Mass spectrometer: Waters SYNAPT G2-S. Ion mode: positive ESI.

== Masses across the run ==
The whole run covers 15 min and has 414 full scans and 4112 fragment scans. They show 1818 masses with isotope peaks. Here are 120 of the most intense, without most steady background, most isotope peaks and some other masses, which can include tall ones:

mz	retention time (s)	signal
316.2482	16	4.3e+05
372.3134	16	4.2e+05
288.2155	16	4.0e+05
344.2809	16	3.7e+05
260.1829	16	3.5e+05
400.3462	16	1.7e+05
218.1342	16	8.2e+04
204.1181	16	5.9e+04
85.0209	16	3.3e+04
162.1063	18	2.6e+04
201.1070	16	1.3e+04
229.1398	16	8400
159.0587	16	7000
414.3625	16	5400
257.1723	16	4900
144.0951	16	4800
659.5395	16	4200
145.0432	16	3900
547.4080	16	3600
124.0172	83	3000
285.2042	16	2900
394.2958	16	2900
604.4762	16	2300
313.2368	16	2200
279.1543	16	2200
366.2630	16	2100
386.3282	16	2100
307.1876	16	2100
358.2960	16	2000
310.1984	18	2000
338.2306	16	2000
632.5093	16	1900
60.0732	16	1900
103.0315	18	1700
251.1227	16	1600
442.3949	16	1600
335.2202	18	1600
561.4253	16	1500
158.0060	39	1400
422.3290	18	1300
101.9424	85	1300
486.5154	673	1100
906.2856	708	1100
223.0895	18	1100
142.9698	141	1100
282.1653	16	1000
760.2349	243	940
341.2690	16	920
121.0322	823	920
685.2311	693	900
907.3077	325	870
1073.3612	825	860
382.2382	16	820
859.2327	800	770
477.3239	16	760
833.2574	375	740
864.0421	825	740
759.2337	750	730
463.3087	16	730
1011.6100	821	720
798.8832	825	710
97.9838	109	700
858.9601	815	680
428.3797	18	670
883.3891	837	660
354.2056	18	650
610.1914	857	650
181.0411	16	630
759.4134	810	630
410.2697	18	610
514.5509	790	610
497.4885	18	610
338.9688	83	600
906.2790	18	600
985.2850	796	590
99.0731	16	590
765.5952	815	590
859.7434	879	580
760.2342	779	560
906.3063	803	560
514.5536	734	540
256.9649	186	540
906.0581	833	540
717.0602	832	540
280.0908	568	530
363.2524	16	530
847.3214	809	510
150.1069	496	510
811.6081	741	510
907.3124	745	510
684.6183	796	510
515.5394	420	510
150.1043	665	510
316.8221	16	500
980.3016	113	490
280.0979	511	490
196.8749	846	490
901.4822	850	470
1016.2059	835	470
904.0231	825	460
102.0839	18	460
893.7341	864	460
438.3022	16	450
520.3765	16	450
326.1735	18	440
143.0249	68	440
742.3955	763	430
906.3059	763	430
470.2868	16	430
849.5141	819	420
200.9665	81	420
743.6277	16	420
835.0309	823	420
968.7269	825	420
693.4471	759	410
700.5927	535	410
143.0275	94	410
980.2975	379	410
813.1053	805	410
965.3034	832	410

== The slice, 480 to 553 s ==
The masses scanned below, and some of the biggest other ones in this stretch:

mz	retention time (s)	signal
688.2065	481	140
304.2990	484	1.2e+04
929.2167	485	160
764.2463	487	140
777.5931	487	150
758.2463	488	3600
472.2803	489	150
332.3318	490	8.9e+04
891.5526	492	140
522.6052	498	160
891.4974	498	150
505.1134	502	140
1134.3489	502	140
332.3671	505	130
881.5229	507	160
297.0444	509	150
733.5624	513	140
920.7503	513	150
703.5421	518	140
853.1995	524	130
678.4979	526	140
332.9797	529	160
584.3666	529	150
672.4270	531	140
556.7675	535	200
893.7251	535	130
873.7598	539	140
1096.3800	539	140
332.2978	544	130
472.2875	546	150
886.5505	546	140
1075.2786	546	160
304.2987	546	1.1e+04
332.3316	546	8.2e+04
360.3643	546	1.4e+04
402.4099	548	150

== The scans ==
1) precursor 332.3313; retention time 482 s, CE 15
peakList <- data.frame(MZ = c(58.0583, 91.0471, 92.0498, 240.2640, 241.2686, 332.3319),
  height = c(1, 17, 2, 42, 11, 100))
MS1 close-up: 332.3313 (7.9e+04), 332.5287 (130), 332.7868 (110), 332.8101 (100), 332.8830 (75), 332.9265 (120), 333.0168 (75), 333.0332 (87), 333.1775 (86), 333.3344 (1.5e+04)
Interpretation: Ion formula C23H42N+; adduct and structure open. A better scan would help confirm this.

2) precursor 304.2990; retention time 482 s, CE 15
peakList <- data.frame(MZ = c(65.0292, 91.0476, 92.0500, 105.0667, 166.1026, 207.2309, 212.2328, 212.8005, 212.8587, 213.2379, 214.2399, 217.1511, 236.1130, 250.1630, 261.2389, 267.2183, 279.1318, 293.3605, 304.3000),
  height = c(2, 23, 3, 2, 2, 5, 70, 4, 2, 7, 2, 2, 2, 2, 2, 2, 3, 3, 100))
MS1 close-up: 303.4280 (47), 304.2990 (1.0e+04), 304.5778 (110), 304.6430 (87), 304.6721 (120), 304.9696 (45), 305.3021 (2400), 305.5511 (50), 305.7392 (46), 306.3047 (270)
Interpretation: Ion formula C21H38N+; adduct and structure open. A better scan would help confirm this.

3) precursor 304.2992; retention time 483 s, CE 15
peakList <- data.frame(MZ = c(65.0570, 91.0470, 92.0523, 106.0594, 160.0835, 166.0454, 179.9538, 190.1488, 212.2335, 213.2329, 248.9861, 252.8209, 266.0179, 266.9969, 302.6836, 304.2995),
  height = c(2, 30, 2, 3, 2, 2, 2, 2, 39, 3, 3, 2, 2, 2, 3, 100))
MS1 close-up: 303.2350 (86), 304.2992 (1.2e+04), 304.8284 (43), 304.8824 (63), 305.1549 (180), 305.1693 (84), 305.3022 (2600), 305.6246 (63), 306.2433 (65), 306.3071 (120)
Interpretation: Ion formula C21H38N+; adduct and structure open. A better scan would help confirm this.

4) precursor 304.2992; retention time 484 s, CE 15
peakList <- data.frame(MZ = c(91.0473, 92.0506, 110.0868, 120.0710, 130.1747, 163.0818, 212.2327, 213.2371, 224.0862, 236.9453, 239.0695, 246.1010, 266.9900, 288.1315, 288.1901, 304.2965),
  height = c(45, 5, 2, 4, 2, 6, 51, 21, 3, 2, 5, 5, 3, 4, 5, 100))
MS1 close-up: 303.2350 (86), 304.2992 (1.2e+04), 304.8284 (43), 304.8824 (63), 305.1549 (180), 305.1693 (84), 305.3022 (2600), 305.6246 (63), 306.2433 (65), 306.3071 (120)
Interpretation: Ion formula C21H38N+; adduct and structure open. A better scan would help confirm this. Much of the strong signal is not assigned to this ion.

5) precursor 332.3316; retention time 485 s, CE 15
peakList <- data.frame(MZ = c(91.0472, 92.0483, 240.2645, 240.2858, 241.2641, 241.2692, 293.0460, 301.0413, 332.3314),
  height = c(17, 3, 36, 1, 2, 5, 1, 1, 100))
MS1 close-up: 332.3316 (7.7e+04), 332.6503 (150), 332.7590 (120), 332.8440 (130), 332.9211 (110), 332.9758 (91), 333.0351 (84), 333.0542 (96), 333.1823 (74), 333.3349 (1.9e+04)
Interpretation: Ion formula C23H42N+; adduct and structure open. A better scan would help confirm this.

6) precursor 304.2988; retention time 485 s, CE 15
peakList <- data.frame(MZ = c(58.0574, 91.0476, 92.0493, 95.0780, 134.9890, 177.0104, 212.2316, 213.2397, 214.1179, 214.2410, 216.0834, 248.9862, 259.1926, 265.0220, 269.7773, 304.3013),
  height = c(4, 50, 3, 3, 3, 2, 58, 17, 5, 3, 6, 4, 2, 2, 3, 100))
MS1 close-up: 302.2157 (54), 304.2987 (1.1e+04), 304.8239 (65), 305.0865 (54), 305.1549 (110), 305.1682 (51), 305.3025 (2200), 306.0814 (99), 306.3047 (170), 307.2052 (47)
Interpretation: Ion formula C21H38N+; adduct and structure open. A better scan would help confirm this.

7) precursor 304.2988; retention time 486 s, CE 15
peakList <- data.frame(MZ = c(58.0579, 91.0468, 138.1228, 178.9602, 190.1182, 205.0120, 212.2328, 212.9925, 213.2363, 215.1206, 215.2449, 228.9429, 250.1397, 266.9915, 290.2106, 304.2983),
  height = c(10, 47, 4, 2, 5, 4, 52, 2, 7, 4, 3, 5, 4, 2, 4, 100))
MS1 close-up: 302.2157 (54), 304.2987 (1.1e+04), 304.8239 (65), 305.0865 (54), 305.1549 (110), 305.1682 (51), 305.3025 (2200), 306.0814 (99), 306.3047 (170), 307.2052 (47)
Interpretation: Ion formula C21H38N+; adduct and structure open. A better scan would help confirm this. Much of the strong signal is not assigned to this ion.

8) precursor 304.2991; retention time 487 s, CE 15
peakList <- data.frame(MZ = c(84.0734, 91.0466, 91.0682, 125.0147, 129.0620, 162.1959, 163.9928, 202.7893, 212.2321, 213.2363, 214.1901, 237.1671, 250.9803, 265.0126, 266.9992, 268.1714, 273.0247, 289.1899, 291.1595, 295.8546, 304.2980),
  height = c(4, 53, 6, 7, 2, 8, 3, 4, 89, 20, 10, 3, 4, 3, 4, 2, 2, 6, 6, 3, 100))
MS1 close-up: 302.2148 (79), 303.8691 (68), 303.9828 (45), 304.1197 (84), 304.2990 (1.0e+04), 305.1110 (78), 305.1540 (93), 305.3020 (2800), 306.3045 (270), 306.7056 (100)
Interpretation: Ion formula C21H38N+; adduct and structure open. A better scan would help confirm this. Much of the strong signal is not assigned to this ion.

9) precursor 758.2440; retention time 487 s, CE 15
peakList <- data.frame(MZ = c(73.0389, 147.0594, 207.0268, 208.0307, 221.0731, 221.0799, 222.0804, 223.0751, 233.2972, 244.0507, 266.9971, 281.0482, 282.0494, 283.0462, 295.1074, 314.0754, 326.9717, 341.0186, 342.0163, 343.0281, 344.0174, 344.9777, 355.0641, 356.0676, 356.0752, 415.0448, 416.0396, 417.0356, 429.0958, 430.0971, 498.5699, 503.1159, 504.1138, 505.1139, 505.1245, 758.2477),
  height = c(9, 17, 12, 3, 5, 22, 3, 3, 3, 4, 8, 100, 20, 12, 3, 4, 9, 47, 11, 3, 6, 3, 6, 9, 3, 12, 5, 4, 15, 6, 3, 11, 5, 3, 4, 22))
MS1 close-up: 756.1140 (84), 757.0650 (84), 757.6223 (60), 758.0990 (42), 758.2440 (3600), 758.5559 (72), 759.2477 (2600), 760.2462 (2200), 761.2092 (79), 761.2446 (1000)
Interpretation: Reads as siloxane background ion. A better scan would help confirm this. Confidence 0.93.

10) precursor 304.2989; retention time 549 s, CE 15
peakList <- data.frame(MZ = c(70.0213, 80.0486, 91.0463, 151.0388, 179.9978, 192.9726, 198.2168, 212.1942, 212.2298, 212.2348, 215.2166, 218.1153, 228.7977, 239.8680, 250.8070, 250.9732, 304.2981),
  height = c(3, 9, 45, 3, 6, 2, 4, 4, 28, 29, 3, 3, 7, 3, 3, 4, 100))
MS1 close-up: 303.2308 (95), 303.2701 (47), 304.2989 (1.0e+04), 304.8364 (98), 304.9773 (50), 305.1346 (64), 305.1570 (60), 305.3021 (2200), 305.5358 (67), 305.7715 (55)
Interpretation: Ion formula C21H38N+; adduct and structure open. A better scan would help confirm this.

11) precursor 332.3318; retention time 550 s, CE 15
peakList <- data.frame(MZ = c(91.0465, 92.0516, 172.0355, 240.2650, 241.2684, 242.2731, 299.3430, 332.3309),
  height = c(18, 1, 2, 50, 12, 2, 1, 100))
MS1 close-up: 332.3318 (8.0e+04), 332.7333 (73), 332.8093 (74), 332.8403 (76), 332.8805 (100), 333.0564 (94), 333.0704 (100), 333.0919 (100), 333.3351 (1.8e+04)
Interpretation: Likely Benzyl-dimethyl-tetradecylammonium, CCCCCCCCCCCCCC[N+](C)(C)Cc1ccccc1 or a close isomer (C23H42N, [M]+). Confidence 0.90. Likely class: Benzene and substituted derivatives. A better scan would help confirm this.
Annotated peaks:
  240.2650 C16H34N+ (C7H8 lost)
  332.3309 C23H42N+ (precursor)

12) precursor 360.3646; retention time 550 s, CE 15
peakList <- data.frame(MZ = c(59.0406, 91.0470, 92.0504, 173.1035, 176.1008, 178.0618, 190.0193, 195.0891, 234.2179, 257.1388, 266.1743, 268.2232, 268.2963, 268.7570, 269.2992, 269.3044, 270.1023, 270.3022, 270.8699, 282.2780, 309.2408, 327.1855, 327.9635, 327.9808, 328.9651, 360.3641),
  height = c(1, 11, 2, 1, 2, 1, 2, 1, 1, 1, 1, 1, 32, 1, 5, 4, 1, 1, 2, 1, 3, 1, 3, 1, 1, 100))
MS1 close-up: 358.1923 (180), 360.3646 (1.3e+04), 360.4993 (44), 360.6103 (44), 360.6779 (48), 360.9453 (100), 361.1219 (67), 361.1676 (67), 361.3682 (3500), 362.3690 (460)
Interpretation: Tentatively Cetalkonium, CCCCCCCCCCCCCCCC[N+](C)(C)Cc1ccccc1 or a related isomer (C25H46N, [M]+). Confidence 0.64.
Annotated peaks:
  234.2179 C16H28N+ (C9H18 lost)
  268.2963 C18H38N+ (C7H8 lost)
  360.3641 C25H46N+ (precursor)

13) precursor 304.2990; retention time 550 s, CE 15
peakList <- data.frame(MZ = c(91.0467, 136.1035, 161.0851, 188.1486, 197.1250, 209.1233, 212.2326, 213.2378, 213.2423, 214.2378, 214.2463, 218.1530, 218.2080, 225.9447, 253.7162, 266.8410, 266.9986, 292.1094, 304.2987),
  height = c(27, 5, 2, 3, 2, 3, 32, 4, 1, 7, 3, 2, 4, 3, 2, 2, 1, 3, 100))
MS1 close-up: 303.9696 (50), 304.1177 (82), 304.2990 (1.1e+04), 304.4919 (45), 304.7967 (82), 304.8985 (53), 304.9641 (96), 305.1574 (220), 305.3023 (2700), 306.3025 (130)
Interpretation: Ion formula C21H38N+; adduct and structure open.

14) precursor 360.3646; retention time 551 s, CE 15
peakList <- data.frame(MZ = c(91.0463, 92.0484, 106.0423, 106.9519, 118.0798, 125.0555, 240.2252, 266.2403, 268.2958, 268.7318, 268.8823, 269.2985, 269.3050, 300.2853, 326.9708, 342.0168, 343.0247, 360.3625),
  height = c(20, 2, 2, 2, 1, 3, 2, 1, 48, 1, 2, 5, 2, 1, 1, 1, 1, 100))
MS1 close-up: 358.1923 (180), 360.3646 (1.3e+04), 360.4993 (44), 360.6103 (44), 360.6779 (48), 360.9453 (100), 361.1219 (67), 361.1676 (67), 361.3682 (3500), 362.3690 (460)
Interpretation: Tentatively Cetalkonium, CCCCCCCCCCCCCCCC[N+](C)(C)Cc1ccccc1 or a related isomer (C25H46N, [M]+). Confidence 0.65.
Annotated peaks:
  268.2958 C18H38N+ (C7H8 lost)
  360.3625 C25H46N+ (precursor)

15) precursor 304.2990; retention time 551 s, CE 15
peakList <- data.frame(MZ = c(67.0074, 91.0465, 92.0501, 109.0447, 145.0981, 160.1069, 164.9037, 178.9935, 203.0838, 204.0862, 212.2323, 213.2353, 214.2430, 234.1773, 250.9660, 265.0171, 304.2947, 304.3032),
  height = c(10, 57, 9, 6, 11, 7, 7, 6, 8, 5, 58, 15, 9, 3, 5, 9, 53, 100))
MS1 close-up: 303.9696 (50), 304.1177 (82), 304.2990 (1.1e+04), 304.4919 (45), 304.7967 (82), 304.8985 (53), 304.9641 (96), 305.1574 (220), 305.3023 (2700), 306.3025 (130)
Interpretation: Ion formula C21H38N+; adduct and structure open.

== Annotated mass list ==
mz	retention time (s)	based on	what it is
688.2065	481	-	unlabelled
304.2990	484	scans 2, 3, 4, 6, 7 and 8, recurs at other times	probably C21H38N+ (perhaps background, or a peak's tail)
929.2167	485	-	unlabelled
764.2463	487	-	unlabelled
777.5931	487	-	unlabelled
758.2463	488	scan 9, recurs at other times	probably a siloxane background ion (perhaps background, or a peak's tail)
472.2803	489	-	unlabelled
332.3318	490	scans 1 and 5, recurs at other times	probably C23H42N+ (perhaps background, or a peak's tail)
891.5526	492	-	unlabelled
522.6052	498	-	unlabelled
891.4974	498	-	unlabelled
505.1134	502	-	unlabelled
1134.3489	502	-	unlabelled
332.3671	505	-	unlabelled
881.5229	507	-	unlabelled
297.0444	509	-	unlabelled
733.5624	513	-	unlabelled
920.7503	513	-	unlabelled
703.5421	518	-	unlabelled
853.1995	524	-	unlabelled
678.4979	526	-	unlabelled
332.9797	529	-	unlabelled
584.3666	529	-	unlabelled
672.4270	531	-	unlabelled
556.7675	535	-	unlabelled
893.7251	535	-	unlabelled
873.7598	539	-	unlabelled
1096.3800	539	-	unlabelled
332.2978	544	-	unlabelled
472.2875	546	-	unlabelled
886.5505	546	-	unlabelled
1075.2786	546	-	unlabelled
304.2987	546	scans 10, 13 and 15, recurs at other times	probably C21H38N+ (perhaps background, or a peak's tail)
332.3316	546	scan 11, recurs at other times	likely Benzyl-dimethyl-tetradecylammonium or an isomer, C23H42N [M]+, usually a lab contaminant (perhaps background, or a peak's tail)
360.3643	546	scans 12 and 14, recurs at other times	tentatively Cetalkonium or an isomer, C25H46N [M]+, usually a lab contaminant (perhaps background, or a peak's tail)
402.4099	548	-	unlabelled